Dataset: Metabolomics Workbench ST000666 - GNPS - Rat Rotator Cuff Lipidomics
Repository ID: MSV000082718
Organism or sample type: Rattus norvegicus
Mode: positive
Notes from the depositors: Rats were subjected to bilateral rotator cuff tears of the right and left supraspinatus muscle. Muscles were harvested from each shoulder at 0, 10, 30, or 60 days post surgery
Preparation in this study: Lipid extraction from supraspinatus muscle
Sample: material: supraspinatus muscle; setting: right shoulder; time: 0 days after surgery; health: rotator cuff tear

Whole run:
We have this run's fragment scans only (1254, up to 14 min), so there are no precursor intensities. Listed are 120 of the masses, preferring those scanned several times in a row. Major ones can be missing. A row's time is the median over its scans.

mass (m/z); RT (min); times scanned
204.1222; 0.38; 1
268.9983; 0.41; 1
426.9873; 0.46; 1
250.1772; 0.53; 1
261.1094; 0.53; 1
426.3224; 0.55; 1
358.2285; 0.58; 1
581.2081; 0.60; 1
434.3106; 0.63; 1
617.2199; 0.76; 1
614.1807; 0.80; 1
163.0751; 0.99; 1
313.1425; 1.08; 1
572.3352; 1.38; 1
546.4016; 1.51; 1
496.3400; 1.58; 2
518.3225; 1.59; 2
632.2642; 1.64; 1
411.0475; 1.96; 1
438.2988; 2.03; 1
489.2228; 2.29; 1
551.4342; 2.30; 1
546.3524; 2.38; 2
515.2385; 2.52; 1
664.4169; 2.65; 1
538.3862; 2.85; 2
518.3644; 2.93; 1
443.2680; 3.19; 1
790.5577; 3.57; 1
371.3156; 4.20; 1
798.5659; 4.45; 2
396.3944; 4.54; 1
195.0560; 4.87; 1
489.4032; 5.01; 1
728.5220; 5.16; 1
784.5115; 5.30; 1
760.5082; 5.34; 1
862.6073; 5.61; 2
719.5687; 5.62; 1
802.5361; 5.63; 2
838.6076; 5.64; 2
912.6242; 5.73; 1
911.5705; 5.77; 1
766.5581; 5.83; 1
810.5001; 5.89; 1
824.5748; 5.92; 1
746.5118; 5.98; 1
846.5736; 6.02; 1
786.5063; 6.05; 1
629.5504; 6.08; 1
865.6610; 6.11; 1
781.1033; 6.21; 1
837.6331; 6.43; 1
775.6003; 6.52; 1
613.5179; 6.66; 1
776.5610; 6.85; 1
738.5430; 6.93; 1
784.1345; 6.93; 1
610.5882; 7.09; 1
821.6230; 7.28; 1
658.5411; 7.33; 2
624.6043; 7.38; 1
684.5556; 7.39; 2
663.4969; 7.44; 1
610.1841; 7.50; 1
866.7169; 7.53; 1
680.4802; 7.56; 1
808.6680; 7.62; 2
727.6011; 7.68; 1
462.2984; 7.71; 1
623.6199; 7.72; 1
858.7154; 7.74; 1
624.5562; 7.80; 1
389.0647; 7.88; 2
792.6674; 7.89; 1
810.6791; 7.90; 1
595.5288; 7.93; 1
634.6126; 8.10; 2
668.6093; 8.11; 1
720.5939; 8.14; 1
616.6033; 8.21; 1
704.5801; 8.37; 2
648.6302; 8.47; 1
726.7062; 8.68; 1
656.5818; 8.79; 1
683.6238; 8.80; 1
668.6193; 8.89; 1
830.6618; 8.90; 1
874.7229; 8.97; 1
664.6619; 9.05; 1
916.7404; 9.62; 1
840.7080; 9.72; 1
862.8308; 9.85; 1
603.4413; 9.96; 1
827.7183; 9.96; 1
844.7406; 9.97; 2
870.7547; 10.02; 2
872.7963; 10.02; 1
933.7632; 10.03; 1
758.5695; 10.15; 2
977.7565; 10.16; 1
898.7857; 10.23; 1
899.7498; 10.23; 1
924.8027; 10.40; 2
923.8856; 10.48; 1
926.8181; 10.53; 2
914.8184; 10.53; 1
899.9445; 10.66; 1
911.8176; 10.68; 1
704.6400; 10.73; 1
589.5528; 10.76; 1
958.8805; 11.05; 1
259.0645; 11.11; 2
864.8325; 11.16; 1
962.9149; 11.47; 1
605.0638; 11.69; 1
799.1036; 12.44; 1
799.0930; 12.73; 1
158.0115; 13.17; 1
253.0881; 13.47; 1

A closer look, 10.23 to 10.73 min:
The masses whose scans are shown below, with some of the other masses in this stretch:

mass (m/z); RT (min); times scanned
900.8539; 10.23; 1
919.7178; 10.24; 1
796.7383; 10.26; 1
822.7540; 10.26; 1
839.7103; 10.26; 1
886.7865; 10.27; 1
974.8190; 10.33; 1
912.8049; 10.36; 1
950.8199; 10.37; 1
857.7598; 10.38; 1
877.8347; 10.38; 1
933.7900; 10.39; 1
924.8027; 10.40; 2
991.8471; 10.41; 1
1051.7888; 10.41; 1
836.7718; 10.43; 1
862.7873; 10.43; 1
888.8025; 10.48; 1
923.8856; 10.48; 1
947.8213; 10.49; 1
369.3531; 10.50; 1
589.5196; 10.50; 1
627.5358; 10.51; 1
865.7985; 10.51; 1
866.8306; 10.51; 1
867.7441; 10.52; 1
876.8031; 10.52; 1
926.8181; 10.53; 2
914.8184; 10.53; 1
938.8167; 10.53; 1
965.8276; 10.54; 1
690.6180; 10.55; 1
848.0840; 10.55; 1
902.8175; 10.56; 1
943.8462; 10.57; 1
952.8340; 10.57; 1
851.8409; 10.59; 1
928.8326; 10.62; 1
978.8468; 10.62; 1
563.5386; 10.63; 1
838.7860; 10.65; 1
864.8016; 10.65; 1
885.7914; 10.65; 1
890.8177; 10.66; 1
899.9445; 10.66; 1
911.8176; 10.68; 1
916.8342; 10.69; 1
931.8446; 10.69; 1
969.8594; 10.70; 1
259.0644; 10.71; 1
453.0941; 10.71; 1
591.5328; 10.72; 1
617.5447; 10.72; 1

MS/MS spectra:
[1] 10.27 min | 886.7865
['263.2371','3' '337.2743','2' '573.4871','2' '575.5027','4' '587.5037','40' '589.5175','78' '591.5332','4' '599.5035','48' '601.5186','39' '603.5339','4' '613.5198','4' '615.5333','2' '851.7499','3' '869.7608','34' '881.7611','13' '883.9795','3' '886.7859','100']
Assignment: Level 3: TG 53:4 | C56H100O6 | [M+NH4]+. Sum composition; the individual chains are not resolved.
Peak assignments:
- 886.7859 C56H104NO6+ precursor
- 869.7608 C56H101O6+
- 851.7499 C56H99O5+
- 613.5198 C40H69O4+
- 603.5339 C39H71O4+
- 601.5186 C39H69O4+
- 599.5035 C39H67O4+
- 591.5332 C38H71O4+
- 589.5175 C38H69O4+
- 587.5037 C38H67O4+
- 575.5027 C37H67O4+
- 263.2371 C18H31O+

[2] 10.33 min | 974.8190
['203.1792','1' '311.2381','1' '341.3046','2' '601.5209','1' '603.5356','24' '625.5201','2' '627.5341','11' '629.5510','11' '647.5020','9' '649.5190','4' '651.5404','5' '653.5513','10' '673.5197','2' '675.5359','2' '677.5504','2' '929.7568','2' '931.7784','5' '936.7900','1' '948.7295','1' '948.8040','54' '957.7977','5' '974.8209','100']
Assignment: Composition C63H108NO6+; not identified further. Likely class: Glycerolipids.
Peak assignments:
- 974.8209 C63H108NO6+ precursor
- 948.8040 C61H106NO6+
- 931.7784 C61H103O6+
- 929.7568 C61H101O6+
- 653.5513 C43H73O4+
- 649.5190 C43H69O4+
- 647.5020 C43H67O4+
- 629.5510 C41H73O4+
- 627.5341 C41H71O4+
- 603.5356 C39H71O4+

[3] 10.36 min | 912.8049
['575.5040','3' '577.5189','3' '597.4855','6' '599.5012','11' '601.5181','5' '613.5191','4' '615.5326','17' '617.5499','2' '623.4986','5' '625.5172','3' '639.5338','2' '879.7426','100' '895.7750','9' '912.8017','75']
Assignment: Composition C58H106NO6+; not identified further.

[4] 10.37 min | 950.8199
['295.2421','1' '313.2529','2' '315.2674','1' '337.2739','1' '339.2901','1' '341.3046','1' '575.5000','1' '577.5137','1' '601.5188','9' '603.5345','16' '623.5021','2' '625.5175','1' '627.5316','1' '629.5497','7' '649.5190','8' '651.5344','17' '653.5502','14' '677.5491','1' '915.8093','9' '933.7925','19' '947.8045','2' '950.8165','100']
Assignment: Composition C61H108NO6+; not identified further. Likely class: Glycerolipids.
Peak assignments:
- 950.8165 C61H108NO6+ precursor
- 933.7925 C61H105O6+
- 915.8093 C61H105NO4+•
- 677.5491 C45H73O4+
- 653.5502 C43H73O4+
- 651.5344 C43H71O4+
- 649.5190 C43H69O4+
- 629.5497 C41H73O4+
- 625.5175 C41H69O4+
- 623.5021 C41H67O4+
- 603.5345 C39H71O4+
- 601.5188 C39H69O4+
- 575.5000 C37H67O4+
- 339.2901 C21H39O3+
- 337.2739 C21H37O3+
- 315.2674 C22H35O+
- 313.2529 C22H33O+

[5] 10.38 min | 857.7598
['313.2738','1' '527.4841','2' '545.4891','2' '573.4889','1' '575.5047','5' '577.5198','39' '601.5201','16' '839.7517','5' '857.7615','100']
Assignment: Tentative composition C55H101O6+.
Peak assignments:
- 857.7615 C55H101O6+ precursor
- 839.7517 C55H99O5+
- 601.5201 C39H69O4+
- 577.5198 C37H69O4+
- 575.5047 C37H67O4+
- 545.4891 C36H65O3+
- 527.4841 C36H63O2+

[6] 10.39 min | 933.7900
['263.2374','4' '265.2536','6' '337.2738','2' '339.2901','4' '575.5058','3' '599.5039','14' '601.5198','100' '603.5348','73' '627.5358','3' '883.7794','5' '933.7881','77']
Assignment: Tentative composition C61H105O6+.
Peak assignments:
- 933.7881 C61H105O6+ precursor
- 883.7794 C57H103O6+
- 603.5348 C39H71O4+
- 601.5198 C39H69O4+
- 599.5039 C39H67O4+
- 339.2901 C21H39O3+
- 265.2536 C18H33O+

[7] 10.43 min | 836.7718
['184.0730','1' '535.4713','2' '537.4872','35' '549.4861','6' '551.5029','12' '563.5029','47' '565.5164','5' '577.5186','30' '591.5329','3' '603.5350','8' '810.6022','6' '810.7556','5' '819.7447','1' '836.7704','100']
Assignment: triacylglycerol; TG 49:1; C52H98O6; [M+NH4]+.
Peak assignments:
- 836.7704 C52H102NO6+ precursor
- 810.7556 C50H100NO6+
- 591.5329 C38H71O4+
- 577.5186 C37H69O4+
- 565.5164 C36H69O4+
- 563.5029 C36H67O4+
- 551.5029 C35H67O4+
- 549.4861 C35H65O4+
- 537.4872 C34H65O4+
- 535.4713 C34H63O4+

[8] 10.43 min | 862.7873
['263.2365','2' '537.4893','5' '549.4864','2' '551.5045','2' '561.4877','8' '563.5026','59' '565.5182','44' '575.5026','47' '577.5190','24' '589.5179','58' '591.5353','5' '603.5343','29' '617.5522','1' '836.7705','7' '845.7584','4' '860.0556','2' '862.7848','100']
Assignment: Level 3: TG 51:2 | C54H100O6 | [M+NH4]+.
Peak assignments:
- 862.7848 C54H104NO6+ precursor
- 845.7584 C54H101O6+
- 836.7705 C52H102NO6+
- 603.5343 C39H71O4+
- 591.5353 C38H71O4+
- 589.5179 C38H69O4+
- 577.5190 C37H69O4+
- 575.5026 C37H67O4+
- 565.5182 C36H69O4+
- 563.5026 C36H67O4+
- 561.4877 C36H65O4+
- 537.4893 C34H65O4+

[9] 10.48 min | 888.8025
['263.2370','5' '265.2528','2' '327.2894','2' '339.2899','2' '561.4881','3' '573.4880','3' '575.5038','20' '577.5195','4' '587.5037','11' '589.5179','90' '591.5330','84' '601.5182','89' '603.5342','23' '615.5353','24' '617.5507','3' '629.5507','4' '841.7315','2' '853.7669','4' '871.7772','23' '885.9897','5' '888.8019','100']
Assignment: Level 3: TG 53:3 | C56H102O6 | [M+NH4]+. Only the total of carbons and double bonds is known.
Peak assignments:
- 888.8019 C56H106NO6+ precursor
- 871.7772 C56H103O6+
- 629.5507 C41H73O4+
- 615.5353 C40H71O4+
- 603.5342 C39H71O4+
- 601.5182 C39H69O4+
- 591.5330 C38H71O4+
- 589.5179 C38H69O4+
- 587.5037 C38H67O4+
- 577.5195 C37H69O4+
- 575.5038 C37H67O4+
- 263.2370 C18H31O+

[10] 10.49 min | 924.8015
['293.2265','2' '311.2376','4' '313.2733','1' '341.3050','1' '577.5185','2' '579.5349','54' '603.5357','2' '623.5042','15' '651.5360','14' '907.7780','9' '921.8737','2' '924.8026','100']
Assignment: Level 3: TG 56:6 | C59H102O6 | [M+NH4]+. Only the total of carbons and double bonds is known.
Peak assignments:
- 924.8026 C59H106NO6+ precursor
- 907.7780 C59H103O6+
- 651.5360 C43H71O4+
- 623.5042 C41H67O4+
- 603.5357 C39H71O4+
- 579.5349 C37H71O4+
- 311.2376 C22H31O+

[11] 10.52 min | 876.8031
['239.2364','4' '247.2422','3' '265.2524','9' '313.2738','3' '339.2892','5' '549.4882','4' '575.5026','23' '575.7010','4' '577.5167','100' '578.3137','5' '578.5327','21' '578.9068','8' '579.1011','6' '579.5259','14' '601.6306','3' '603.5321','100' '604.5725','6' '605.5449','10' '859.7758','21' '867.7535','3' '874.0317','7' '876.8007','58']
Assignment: triacylglycerol; TG 52:2; C55H102O6; [M+NH4]+.
Peak assignments:
- 876.8007 C55H106NO6+ precursor
- 859.7758 C55H103O6+
- 603.5321 C39H71O4+
- 577.5167 C37H69O4+
- 575.5026 C37H67O4+
- 549.4882 C35H65O4+
- 339.2892 C21H39O3+
- 265.2524 C18H33O+

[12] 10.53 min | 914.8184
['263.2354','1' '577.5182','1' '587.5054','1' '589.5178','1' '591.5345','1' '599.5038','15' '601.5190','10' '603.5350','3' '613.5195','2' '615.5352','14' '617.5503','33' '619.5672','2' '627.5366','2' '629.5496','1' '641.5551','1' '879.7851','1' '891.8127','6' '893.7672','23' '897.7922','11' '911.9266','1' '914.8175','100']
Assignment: [M+NH4]+ of TG 55:4, C58H104O6 (rule-based lipid annotation).
Peak assignments:
- 914.8175 C58H108NO6+ precursor
- 897.7922 C58H105O6+
- 627.5366 C41H71O4+
- 619.5672 C40H75O4+
- 617.5503 C40H73O4+
- 615.5352 C40H71O4+
- 613.5195 C40H69O4+
- 603.5350 C39H71O4+
- 601.5190 C39H69O4+
- 599.5038 C39H67O4+
- 589.5178 C38H69O4+

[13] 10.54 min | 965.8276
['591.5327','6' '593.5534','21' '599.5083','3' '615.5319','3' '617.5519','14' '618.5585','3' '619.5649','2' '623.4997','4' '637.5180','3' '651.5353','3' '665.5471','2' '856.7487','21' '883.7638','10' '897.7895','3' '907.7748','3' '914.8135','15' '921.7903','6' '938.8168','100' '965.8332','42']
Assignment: Composition C61H109N2O6+; not identified further. Another ion of the same compound would help confirm this.
Peak assignments:
- 965.8332 C61H109N2O6+ precursor
- 938.8168 C60H108NO6+
- 921.7903 C60H105O6+
- 883.7638 C59H99N2O3+
- 856.7487 C58H98NO3+
- 617.5519 C40H73O4+

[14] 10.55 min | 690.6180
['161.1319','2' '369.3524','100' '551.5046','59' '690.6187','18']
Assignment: Composition C47H80NO2+; not identified further. Likely class: Steroids and steroid derivatives.
Peak assignments:
- 690.6187 C47H80NO2+ precursor
- 551.5046 C38H65NO+•
- 369.3524 C27H45+

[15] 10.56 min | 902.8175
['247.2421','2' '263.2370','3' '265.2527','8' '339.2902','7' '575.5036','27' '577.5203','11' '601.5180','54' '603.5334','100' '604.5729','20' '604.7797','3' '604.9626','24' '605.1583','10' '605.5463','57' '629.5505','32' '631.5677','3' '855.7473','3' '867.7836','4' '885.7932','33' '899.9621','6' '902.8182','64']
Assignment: triacylglycerol; TG 54:3; C57H104O6; [M+NH4]+.
Peak assignments:
- 902.8182 C57H108NO6+ precursor
- 885.7932 C57H105O6+
- 867.7836 C57H103O5+
- 629.5505 C41H73O4+
- 605.5463 C39H73O4+
- 603.5334 C39H71O4+
- 601.5180 C39H69O4+
- 577.5203 C37H69O4+
- 575.5036 C37H67O4+
- 339.2902 C21H39O3+
- 265.2527 C18H33O+

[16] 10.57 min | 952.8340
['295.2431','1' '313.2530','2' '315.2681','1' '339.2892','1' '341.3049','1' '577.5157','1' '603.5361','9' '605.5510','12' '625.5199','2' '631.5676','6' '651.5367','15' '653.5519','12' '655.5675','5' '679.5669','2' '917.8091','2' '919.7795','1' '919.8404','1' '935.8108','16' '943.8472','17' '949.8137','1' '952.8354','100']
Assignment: triacylglycerol; TG 58:6; C61H106O6; [M+NH4]+. Only the total of carbons and double bonds is known.
Peak assignments:
- 952.8354 C61H110NO6+ precursor
- 935.8108 C61H107O6+
- 679.5669 C45H75O4+
- 655.5675 C43H75O4+
- 653.5519 C43H73O4+
- 651.5367 C43H71O4+
- 631.5676 C41H75O4+
- 625.5199 C41H69O4+
- 605.5510 C39H73O4+
- 603.5361 C39H71O4+
- 341.3049 C21H41O3+
- 339.2892 C21H39O3+
- 315.2681 C22H35O+
- 313.2530 C22H33O+

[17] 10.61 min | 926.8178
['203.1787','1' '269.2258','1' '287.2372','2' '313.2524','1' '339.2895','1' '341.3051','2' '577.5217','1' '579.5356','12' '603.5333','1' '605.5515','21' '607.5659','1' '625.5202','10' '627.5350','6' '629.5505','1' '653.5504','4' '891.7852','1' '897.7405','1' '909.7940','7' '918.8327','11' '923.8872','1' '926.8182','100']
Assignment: Level 3: TG 56:5 | C59H104O6 | [M+NH4]+.
Peak assignments:
- 926.8182 C59H108NO6+ precursor
- 909.7940 C59H105O6+
- 653.5504 C43H73O4+
- 627.5350 C41H71O4+
- 625.5202 C41H69O4+
- 607.5659 C39H75O4+
- 605.5515 C39H73O4+
- 579.5356 C37H71O4+
- 341.3051 C21H41O3+
- 339.2895 C21H39O3+
- 313.2524 C22H33O+
- 287.2372 C20H31O+
- 269.2258 C20H29+
- 203.1787 C15H23+

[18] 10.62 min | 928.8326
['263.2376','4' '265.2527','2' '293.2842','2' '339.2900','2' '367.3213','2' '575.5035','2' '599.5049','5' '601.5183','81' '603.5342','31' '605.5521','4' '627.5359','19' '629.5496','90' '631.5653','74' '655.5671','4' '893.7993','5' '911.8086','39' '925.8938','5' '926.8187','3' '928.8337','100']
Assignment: triacylglycerol; TG 56:4; C59H106O6; [M+NH4]+.
Peak assignments:
- 928.8337 C59H110NO6+ precursor
- 911.8086 C59H107O6+
- 893.7993 C59H105O5+
- 655.5671 C43H75O4+
- 631.5653 C41H75O4+
- 629.5496 C41H73O4+
- 627.5359 C41H71O4+
- 605.5521 C39H73O4+
- 603.5342 C39H71O4+
- 601.5183 C39H69O4+
- 599.5049 C39H67O4+
- 263.2376 C18H31O+

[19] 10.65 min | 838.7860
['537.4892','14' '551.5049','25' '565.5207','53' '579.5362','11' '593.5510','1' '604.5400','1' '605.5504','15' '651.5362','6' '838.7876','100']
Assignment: [M+NH4]+ of TG 49:0, C52H100O6 (rule-based lipid annotation).
Peak assignments:
- 838.7876 C52H104NO6+ precursor
- 579.5362 C37H71O4+
- 565.5207 C36H69O4+
- 551.5049 C35H67O4+
- 537.4892 C34H65O4+

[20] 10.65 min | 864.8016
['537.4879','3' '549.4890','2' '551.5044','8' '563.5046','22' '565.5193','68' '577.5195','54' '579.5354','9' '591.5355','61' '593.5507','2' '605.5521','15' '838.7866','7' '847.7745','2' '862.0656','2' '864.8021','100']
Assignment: [M+NH4]+ of TG 51:1, C54H102O6 (rule-based lipid annotation).
Peak assignments:
- 864.8021 C54H106NO6+ precursor
- 838.7866 C52H104NO6+
- 605.5521 C39H73O4+
- 591.5355 C38H71O4+
- 579.5354 C37H71O4+
- 577.5195 C37H69O4+
- 565.5193 C36H69O4+
- 563.5046 C36H67O4+
- 551.5044 C35H67O4+
- 537.4879 C34H65O4+

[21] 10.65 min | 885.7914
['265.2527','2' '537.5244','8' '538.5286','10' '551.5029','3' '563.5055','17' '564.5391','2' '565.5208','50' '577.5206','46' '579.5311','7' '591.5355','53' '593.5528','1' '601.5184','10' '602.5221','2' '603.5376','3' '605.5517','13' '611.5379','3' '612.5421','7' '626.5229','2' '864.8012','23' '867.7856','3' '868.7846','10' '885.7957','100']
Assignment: Likely formula C57H104O6 ([M+H]+, ion C57H105O6+). Likely class: Glycerolipids.
Peak assignments:
- 885.7957 C57H105O6+ precursor
- 868.7846 C57H104O5+•
- 611.5379 C41H71O3+
- 605.5517 C39H73O4+
- 603.5376 C39H71O4+
- 601.5184 C39H69O4+
- 591.5355 C38H71O4+
- 579.5311 C37H71O4+
- 577.5206 C37H69O4+
- 565.5208 C36H69O4+
- 563.5055 C36H67O4+
- 551.5029 C35H67O4+
- 537.5244 C35H69O3+

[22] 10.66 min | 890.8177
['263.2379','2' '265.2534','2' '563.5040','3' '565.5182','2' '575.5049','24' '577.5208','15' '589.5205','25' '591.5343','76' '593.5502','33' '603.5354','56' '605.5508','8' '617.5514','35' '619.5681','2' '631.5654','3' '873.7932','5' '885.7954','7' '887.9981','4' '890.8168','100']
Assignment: triacylglycerol; TG 53:2; C56H104O6; [M+NH4]+. Sum composition; the individual chains are not resolved.
Peak assignments:
- 890.8168 C56H108NO6+ precursor
- 873.7932 C56H105O6+
- 617.5514 C40H73O4+
- 605.5508 C39H73O4+
- 603.5354 C39H71O4+
- 593.5502 C38H73O4+
- 591.5343 C38H71O4+
- 589.5205 C38H69O4+
- 577.5208 C37H69O4+
- 575.5049 C37H67O4+
- 563.5040 C36H67O4+

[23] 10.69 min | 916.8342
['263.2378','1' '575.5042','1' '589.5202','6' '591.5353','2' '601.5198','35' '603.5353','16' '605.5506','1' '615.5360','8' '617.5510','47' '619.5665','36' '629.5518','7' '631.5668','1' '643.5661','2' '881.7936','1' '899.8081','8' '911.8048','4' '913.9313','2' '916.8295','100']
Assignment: Lipid: TG 55:3 (C58H106O6, [M+NH4]+).
Peak assignments:
- 916.8295 C58H110NO6+ precursor
- 899.8081 C58H107O6+
- 629.5518 C41H73O4+
- 619.5665 C40H75O4+
- 617.5510 C40H73O4+
- 615.5360 C40H71O4+
- 603.5353 C39H71O4+
- 601.5198 C39H69O4+
- 589.5202 C38H69O4+

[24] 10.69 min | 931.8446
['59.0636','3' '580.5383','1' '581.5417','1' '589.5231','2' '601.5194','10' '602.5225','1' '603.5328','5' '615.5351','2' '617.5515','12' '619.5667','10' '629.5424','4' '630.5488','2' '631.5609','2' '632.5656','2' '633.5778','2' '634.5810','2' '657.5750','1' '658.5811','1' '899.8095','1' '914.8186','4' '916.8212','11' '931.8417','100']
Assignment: Composition C58H111N2O6+; not identified further. Another ion of the same compound would help confirm this.
Peak assignments:
- 931.8417 C58H111N2O6+ precursor
- 916.8212 C57H108N2O6+•
- 914.8186 C58H108NO6+
- 657.5750 C38H77N2O6+
- 631.5609 C36H75N2O6+
- 630.5488 C40H72NO4+
- 629.5424 C36H73N2O6+
- 619.5667 C40H75O4+
- 617.5515 C40H73O4+
- 615.5351 C40H71O4+
- 601.5194 C39H69O4+

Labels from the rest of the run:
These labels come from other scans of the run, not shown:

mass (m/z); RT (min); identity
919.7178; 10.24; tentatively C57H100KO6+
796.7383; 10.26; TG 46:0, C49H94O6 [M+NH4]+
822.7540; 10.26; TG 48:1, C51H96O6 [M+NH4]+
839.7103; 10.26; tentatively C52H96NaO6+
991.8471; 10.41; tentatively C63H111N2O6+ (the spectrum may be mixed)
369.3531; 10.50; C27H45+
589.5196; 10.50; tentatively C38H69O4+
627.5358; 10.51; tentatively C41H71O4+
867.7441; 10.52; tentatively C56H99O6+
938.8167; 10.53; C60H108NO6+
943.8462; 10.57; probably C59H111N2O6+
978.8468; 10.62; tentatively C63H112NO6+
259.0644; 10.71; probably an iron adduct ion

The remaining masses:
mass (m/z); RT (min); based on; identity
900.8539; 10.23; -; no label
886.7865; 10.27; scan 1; TG 53:4, C56H100O6 [M+NH4]+
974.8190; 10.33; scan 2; C63H108NO6+
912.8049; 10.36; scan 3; probably C58H106NO6+
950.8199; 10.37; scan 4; C61H108NO6+
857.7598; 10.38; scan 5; tentatively C55H101O6+
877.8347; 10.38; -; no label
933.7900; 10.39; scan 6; tentatively C61H105O6+
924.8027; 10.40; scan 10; TG 56:6, C59H102O6 [M+NH4]+
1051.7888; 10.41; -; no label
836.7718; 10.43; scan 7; TG 49:1, C52H98O6 [M+NH4]+
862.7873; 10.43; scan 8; TG 51:2, C54H100O6 [M+NH4]+
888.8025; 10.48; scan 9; TG 53:3, C56H102O6 [M+NH4]+
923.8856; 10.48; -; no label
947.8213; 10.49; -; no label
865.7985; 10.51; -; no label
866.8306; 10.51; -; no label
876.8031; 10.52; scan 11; TG 52:2, C55H102O6 [M+NH4]+
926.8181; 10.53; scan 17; TG 56:5, C59H104O6 [M+NH4]+
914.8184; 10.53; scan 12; TG 55:4, C58H104O6 [M+NH4]+
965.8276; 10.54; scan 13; probably C61H109N2O6+
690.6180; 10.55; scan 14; C47H80NO2+
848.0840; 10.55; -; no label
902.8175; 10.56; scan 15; TG 54:3, C57H104O6 [M+NH4]+
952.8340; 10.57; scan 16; TG 58:6, C61H106O6 [M+NH4]+
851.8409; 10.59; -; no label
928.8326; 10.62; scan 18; TG 56:4, C59H106O6 [M+NH4]+
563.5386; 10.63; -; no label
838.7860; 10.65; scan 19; TG 49:0, C52H100O6 [M+NH4]+
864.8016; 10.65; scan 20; TG 51:1, C54H102O6 [M+NH4]+
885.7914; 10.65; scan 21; probably C57H104O6 [M+H]+
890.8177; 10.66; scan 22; TG 53:2, C56H104O6 [M+NH4]+
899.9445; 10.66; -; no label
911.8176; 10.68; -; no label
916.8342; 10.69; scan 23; TG 55:3, C58H106O6 [M+NH4]+
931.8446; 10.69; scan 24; probably C58H111N2O6+
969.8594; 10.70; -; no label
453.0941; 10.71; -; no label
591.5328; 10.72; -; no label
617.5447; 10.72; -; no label